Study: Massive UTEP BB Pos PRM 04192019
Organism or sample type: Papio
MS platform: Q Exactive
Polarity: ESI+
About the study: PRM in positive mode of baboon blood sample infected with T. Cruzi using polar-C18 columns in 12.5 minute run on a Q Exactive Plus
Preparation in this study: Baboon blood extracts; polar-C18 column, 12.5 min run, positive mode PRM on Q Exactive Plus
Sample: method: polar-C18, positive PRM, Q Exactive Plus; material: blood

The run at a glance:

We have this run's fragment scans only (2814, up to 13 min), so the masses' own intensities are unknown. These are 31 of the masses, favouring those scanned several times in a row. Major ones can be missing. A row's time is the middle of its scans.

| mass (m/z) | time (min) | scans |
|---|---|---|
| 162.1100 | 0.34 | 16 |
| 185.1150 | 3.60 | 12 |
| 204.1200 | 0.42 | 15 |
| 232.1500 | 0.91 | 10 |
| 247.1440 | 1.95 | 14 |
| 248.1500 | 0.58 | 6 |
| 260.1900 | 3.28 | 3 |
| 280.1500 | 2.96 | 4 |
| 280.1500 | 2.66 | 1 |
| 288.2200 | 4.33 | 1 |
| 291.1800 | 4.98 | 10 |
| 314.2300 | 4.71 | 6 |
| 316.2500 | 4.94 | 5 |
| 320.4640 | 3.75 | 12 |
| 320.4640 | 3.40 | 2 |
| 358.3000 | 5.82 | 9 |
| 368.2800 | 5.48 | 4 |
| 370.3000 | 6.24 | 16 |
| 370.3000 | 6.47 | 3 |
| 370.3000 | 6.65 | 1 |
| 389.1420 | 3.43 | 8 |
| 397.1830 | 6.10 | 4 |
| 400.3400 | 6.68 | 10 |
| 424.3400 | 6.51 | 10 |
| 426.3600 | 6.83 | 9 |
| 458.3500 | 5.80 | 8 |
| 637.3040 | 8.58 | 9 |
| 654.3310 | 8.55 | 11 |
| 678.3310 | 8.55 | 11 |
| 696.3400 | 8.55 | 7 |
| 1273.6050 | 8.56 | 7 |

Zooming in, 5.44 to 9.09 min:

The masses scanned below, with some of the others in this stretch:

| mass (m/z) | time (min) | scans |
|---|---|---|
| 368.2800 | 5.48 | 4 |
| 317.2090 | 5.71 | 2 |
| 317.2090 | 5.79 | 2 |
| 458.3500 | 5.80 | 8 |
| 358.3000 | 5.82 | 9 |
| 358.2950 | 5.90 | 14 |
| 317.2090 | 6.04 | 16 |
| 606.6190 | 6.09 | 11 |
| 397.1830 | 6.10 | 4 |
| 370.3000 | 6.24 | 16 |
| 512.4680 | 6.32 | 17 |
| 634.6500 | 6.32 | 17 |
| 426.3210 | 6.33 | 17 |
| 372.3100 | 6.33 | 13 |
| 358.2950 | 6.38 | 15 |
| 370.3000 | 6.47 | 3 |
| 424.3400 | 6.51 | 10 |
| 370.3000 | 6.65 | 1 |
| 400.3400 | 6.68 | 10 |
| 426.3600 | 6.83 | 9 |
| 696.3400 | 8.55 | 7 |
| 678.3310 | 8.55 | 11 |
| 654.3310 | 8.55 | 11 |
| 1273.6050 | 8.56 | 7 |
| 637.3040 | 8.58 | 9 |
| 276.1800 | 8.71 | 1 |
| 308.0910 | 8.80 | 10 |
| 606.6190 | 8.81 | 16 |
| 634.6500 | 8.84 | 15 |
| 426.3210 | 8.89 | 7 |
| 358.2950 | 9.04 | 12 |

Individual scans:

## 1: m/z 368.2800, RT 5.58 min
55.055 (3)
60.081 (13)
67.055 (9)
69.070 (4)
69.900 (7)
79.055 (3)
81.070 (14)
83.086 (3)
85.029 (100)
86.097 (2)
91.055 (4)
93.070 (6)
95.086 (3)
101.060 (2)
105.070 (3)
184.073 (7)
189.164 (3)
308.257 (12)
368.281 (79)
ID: Ion formula C21H38NO4+; adduct and structure open. Estimated probability 1.00. Likely class: Fatty Acyls.
Peaks:
60.081 = C3H10N+
67.055 = C5H7+
81.070 = C6H9+
85.029 = C4H5O2+
91.055 = C7H7+
93.070 = C7H9+
308.257 = C19H34NO2+ (loss of C2H4O2)
368.281 = C21H38NO4+ (precursor)

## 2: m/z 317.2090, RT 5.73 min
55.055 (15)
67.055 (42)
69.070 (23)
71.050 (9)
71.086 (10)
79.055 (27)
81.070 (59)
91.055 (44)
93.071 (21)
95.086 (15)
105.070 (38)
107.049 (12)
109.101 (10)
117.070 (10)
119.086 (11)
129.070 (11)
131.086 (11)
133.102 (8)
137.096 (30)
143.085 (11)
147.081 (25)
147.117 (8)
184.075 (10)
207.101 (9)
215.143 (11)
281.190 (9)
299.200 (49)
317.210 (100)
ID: Ion formula C20H29O3+; adduct and structure open. Estimated probability 1.00.
Possible structures (probability):
prostaglandin J2, CCCCCC(O)C=CC1=C(C=CCCCCC(=O)O)CCC1=O as [M+H-H2O]+, p=0.11
CCCCC=CC=CC1=C(C=CCCCCC(=O)O)CCC1=O as [M+H]+, p=0.09
something else, p=0.80
Peaks:
55.055 = C4H7+
67.055 = C5H7+
69.070 = C5H9+
71.050 = C4H7O+
71.086 = C5H11+
79.055 = C6H7+
81.070 = C6H9+
91.055 = C7H7+
93.071 = C7H9+
95.086 = C7H11+
105.070 = C8H9+
107.049 = C7H7O+
109.101 = C8H13+
117.070 = C9H9+
119.086 = C9H11+ (loss of C11H18O3)
129.070 = C10H9+ (loss of C10H20O3)
131.086 = C10H11+ (loss of C10H18O3)
133.102 = C10H13+ (loss of C10H16O3)
137.096 = C9H13O+ (loss of C11H16O2)
143.085 = C11H11+ (loss of C9H18O3)
147.081 = C10H11O+ (loss of C10H18O2)
147.117 = C11H15+ (loss of C9H14O3)
207.101 = C12H15O3+ (loss of C8H14)
215.143 = C15H19O+ (loss of C5H10O2)
281.190 = C20H25O+ (loss of 2 H2O)
299.200 = C20H27O2+ (loss of H2O)
317.210 = C20H29O3+ (precursor)

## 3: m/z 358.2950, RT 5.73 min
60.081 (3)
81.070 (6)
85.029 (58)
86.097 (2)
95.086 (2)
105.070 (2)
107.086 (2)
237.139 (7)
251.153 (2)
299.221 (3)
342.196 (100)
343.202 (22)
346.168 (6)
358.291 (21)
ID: Level 3: CAR 13:0 | C20H39NO4 | [M+H]+.
Peaks:
81.070 = C6H9+
85.029 = C4H5O2+

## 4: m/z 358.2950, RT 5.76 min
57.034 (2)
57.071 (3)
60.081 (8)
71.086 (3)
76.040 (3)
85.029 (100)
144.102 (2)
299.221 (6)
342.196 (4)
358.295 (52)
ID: CAR 13:0, C20H39NO4, [M+H]+; acylcarnitine by its class-specific fragments.
Peaks:
60.081 = C3H10N+
85.029 = C4H5O2+
299.221 = C17H31O4+ (loss of C3H9N)
358.295 = C20H40NO4+ (precursor)

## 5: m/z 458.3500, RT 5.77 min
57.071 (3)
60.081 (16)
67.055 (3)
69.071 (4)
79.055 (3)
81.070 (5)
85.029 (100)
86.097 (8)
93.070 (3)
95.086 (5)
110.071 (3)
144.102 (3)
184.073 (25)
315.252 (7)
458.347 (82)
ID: acylcarnitine; CAR 18:1;O2; C25H47NO6; [M+H]+.
Peaks:
60.081 = C3H10N+
81.070 = C6H9+
85.029 = C4H5O2+
86.097 = C5H12N+
95.086 = C7H11+
315.252 = C18H35O4+ (loss of C7H13NO2)
458.347 = C25H48NO6+ (precursor)

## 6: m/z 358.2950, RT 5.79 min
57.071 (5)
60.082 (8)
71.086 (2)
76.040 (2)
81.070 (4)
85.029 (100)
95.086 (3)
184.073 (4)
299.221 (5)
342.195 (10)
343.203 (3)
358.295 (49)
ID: [M+H]+ of CAR 13:0, C20H39NO4 (rule-based lipid annotation).
Peaks:
57.071 = C4H9+
60.082 = C3H10N+
85.029 = C4H5O2+
299.221 = C17H31O4+ (loss of C3H9N)
358.295 = C20H40NO4+ (precursor)

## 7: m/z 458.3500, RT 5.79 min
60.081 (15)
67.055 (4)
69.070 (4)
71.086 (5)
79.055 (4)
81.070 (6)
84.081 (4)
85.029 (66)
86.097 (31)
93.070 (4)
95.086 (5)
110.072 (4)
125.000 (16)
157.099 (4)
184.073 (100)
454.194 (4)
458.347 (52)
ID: CAR 18:1;O2, C25H47NO6, [M+H]+; acylcarnitine by its class-specific fragments.
Peaks:
60.081 = C3H10N+
69.070 = C5H9+
71.086 = C5H11+
81.070 = C6H9+
84.081 = C5H10N+
85.029 = C4H5O2+
86.097 = C5H12N+
95.086 = C7H11+
458.347 = C25H48NO6+ (precursor)

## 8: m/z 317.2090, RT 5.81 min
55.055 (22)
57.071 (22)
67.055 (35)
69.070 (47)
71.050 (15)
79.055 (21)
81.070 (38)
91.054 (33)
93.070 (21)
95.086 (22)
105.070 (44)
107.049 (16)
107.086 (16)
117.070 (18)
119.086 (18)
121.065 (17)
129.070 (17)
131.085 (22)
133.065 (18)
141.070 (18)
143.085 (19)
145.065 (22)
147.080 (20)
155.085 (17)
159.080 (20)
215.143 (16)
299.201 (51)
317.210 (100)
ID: Formula only (level 4): ion C20H29O3+; adduct uncertain.
Peaks:
55.055 = C4H7+
57.071 = C4H9+
67.055 = C5H7+
69.070 = C5H9+
71.050 = C4H7O+
79.055 = C6H7+
81.070 = C6H9+
91.054 = C7H7+
93.070 = C7H9+
95.086 = C7H11+
105.070 = C8H9+
107.049 = C7H7O+
107.086 = C8H11+
117.070 = C9H9+
119.086 = C9H11+ (loss of C11H18O3)
121.065 = C8H9O+ (loss of C12H20O2)
129.070 = C10H9+ (loss of C10H20O3)
131.085 = C10H11+ (loss of C10H18O3)
133.065 = C9H9O+ (loss of C11H20O2)
141.070 = C11H9+ (loss of C9H20O3)
143.085 = C11H11+ (loss of C9H18O3)
145.065 = C10H9O+ (loss of C10H20O2)
147.080 = C10H11O+ (loss of C10H18O2)
155.085 = C12H11+ (loss of C8H18O3)
159.080 = C11H11O+ (loss of C9H18O2)
215.143 = C15H19O+ (loss of C5H10O2)
299.201 = C20H27O2+ (loss of H2O)
317.210 = C20H29O3+ (precursor)

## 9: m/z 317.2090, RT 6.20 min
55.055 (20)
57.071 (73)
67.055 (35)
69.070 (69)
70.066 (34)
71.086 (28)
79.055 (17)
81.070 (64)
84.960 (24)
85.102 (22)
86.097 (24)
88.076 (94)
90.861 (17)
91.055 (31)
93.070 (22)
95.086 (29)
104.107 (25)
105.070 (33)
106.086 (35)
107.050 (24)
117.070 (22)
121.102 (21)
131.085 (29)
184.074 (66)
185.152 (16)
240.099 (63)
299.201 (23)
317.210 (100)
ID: Losses from the precursor: H2O to 299.201. By mass alone: 121.102 C9H13+, 117.070 C9H9+, 106.086 C4H12NO2+, 105.070 C8H9+, 104.107 C5H14NO+, 95.086 C7H11+, 93.070 C7H9+, 91.055 C7H7+, 88.076 C4H10NO+, 86.097 C5H12N+, 85.102 C6H13+, 81.070 C6H9+, 79.055 C6H7+, 71.086 C5H11+, 70.066 C4H8N+, 69.070 C5H9+, 67.055 C5H7+, 57.071 C4H9+, 55.055 C4H7+. Formula: undetermined. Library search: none.

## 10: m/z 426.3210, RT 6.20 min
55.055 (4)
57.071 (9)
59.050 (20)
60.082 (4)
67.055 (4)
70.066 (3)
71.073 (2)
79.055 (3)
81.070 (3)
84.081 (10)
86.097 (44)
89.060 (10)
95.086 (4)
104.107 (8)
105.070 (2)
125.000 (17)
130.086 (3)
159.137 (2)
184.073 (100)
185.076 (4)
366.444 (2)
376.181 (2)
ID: By mass alone: 104.107 C5H14NO+, 89.060 C4H9O2+, 86.097 C5H12N+, 84.081 C5H10N+, 59.050 C3H7O+, 57.071 C4H9+. Formula: undetermined. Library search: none.

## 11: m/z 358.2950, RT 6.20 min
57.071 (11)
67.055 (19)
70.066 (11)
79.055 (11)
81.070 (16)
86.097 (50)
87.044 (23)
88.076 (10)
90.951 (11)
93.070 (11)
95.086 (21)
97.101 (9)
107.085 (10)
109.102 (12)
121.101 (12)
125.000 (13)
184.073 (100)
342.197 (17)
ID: By mass alone: 109.102 C8H13+, 97.101 C7H13+, 95.086 C7H11+, 93.070 C7H9+, 88.076 C4H10NO+, 87.044 C4H7O2+, 86.097 C5H12N+, 81.070 C6H9+, 79.055 C6H7+, 70.066 C4H8N+, 67.055 C5H7+, 57.071 C4H9+. Formula: undetermined. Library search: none.

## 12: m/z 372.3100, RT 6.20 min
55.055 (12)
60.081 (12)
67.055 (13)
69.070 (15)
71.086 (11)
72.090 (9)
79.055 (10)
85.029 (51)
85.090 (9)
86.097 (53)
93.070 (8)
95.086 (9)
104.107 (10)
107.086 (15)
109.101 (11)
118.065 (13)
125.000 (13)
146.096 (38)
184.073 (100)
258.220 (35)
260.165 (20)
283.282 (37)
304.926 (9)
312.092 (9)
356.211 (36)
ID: By mass alone: 109.101 C8H13+, 107.086 C8H11+, 104.107 C5H14NO+, 95.086 C7H11+, 93.070 C7H9+, 86.097 C5H12N+, 85.029 C4H5O2+, 79.055 C6H7+, 71.086 C5H11+, 69.070 C5H9+, 67.055 C5H7+, 60.081 C3H10N+, 55.055 C4H7+. Formula: undetermined. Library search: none.

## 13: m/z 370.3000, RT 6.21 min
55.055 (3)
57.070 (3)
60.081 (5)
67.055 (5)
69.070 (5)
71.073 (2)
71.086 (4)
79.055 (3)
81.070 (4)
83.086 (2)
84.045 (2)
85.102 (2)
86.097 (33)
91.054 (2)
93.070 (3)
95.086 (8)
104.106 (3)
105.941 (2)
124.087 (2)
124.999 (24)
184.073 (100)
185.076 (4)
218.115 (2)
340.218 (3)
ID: By mass alone: 95.086 C7H11+, 86.097 C5H12N+. Formula: undetermined. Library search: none.

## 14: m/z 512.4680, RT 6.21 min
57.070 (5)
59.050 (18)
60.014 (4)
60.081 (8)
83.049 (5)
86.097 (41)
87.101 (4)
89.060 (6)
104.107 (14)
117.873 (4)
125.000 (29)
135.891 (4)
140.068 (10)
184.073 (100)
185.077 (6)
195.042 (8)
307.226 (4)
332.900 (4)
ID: By mass alone: 104.107 C5H14NO+, 89.060 C4H9O2+, 86.097 C5H12N+, 60.081 C3H10N+, 59.050 C3H7O+. Formula: undetermined. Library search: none.

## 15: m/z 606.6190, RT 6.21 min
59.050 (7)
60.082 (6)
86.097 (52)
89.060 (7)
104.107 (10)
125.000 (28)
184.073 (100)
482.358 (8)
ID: By mass alone: 104.107 C5H14NO+, 89.060 C4H9O2+, 86.097 C5H12N+, 60.082 C3H10N+, 59.050 C3H7O+. Formula: undetermined. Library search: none.

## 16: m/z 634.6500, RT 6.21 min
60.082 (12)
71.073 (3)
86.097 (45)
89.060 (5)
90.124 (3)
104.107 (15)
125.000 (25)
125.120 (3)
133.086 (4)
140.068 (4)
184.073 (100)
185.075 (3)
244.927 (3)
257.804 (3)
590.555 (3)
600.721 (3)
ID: By mass alone: 104.107 C5H14NO+, 86.097 C5H12N+, 60.082 C3H10N+. Formula: undetermined. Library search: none.

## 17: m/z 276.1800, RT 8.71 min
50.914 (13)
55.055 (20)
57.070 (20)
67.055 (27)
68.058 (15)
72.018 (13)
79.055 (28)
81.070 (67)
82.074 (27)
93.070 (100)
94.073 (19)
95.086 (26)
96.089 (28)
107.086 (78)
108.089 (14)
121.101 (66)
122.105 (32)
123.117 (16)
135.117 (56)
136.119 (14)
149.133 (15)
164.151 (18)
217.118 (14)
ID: Ion formula probably C13H26NO5+. Estimated probability 0.53.
Peaks:
55.055 = C4H7+
57.070 = C4H9+
67.055 = C5H7+
79.055 = C6H7+
81.070 = C6H9+ (loss of C7H17NO5)
93.070 = C7H9+
95.086 = C7H11+ (loss of C6H15NO5)
107.086 = C8H11+
121.101 = C9H13+
123.117 = C9H15+ (loss of C4H11NO5)
135.117 = C10H15+
149.133 = C11H17+

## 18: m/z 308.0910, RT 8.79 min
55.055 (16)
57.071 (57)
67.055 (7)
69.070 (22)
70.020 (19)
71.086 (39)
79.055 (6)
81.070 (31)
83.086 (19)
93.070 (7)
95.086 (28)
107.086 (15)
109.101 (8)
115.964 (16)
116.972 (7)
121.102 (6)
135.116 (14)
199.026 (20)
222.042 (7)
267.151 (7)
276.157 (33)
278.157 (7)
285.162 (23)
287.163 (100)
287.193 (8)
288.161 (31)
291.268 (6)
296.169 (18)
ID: By mass alone: 121.102 C9H13+, 109.101 C8H13+, 107.086 C8H11+, 95.086 C7H11+, 93.070 C7H9+, 83.086 C6H11+, 81.070 C6H9+, 79.055 C6H7+, 71.086 C5H11+, 69.070 C5H9+, 67.055 C5H7+, 57.071 C4H9+, 55.055 C4H7+. Formula: undetermined. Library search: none.

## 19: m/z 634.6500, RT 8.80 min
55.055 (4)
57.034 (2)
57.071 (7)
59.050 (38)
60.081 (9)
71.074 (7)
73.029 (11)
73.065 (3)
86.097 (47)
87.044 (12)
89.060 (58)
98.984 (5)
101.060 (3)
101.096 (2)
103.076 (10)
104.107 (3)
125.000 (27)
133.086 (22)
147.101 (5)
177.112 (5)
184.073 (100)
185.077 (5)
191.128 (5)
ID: By mass alone: 89.060 C4H9O2+, 87.044 C4H7O2+, 86.097 C5H12N+, 73.029 C3H5O2+, 60.081 C3H10N+, 59.050 C3H7O+, 57.071 C4H9+. Formula: undetermined. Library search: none.

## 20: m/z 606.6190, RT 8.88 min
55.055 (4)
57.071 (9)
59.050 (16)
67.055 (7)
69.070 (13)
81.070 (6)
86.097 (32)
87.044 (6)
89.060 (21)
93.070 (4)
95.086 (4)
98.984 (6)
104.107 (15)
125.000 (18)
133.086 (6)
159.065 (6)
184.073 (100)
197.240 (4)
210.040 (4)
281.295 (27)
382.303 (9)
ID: By mass alone: 104.107 C5H14NO+, 89.060 C4H9O2+, 87.044 C4H7O2+, 86.097 C5H12N+, 81.070 C6H9+, 69.070 C5H9+, 67.055 C5H7+, 59.050 C3H7O+, 57.071 C4H9+. Formula: undetermined. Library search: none.

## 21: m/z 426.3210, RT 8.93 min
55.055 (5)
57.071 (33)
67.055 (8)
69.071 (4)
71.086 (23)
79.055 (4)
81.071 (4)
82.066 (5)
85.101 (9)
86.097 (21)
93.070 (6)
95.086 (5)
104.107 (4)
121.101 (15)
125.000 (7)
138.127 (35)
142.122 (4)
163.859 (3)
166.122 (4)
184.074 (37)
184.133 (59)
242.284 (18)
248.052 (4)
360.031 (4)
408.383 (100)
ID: By mass alone: 93.070 C7H9+, 86.097 C5H12N+, 85.101 C6H13+, 71.086 C5H11+, 67.055 C5H7+, 57.071 C4H9+. Formula: undetermined. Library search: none.

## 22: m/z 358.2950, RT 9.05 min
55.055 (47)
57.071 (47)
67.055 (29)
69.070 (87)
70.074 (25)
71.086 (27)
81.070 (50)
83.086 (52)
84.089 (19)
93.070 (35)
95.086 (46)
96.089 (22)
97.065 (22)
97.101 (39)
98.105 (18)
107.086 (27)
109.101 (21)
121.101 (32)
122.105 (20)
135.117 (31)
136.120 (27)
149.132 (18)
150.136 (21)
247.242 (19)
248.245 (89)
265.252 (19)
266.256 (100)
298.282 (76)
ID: Ion formula C20H40NO4+; adduct and structure open. A better scan would help confirm this. Estimated probability 0.91.
Peaks:
55.055 = C4H7+
57.071 = C4H9+
67.055 = C5H7+
69.070 = C5H9+
71.086 = C5H11+
81.070 = C6H9+
83.086 = C6H11+
93.070 = C7H9+
95.086 = C7H11+
97.065 = C6H9O+
97.101 = C7H13+
107.086 = C8H11+
109.101 = C8H13+
121.101 = C9H13+
135.117 = C10H15+
149.132 = C11H17+
247.242 = C18H31+
265.252 = C18H33O+ (loss of C2H7NO3)

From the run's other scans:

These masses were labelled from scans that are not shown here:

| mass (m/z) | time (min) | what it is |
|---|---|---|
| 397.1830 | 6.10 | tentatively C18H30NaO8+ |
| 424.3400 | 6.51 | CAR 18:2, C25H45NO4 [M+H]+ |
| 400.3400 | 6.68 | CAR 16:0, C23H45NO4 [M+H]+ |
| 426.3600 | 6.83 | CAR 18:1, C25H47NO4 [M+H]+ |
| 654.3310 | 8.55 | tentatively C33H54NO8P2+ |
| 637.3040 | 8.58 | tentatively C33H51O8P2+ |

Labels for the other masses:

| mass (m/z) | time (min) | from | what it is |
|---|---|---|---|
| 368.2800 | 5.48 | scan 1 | C21H38NO4+ |
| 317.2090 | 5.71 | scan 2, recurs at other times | C20H29O3+ (perhaps background, or a peak's tail) |
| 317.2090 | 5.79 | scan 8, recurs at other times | C20H29O3+ (perhaps background, or a peak's tail) |
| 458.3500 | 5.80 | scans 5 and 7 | CAR 18:1;O2, C25H47NO6 [M+H]+ |
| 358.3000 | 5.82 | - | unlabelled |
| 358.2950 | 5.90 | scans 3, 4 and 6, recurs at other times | CAR 13:0, C20H39NO4 [M+H]+ (perhaps background, or a peak's tail) |
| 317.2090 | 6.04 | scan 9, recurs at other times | unlabelled (perhaps background, or a peak's tail) |
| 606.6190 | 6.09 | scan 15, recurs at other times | unlabelled (perhaps background, or a peak's tail) |
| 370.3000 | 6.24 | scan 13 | unlabelled |
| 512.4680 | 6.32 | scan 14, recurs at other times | unlabelled (perhaps background, or a peak's tail) |
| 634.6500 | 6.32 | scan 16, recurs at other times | unlabelled (perhaps background, or a peak's tail) |
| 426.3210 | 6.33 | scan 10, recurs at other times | unlabelled (perhaps background, or a peak's tail) |
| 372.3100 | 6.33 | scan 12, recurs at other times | unlabelled (perhaps background, or a peak's tail) |
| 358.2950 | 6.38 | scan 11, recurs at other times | unlabelled (perhaps background, or a peak's tail) |
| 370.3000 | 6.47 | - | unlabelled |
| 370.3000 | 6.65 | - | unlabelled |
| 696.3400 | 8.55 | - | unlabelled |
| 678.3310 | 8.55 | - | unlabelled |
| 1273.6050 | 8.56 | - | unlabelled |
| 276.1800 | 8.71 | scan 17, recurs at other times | tentatively C13H26NO5+ (perhaps background, or a peak's tail) |
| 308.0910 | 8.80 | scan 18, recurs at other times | unlabelled (perhaps background, or a peak's tail) |
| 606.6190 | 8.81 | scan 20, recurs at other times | unlabelled (perhaps background, or a peak's tail) |
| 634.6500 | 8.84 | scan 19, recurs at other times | unlabelled (perhaps background, or a peak's tail) |
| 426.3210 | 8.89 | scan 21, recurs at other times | unlabelled (perhaps background, or a peak's tail) |
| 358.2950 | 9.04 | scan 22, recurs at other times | probably C20H40NO4+ (perhaps background, or a peak's tail) |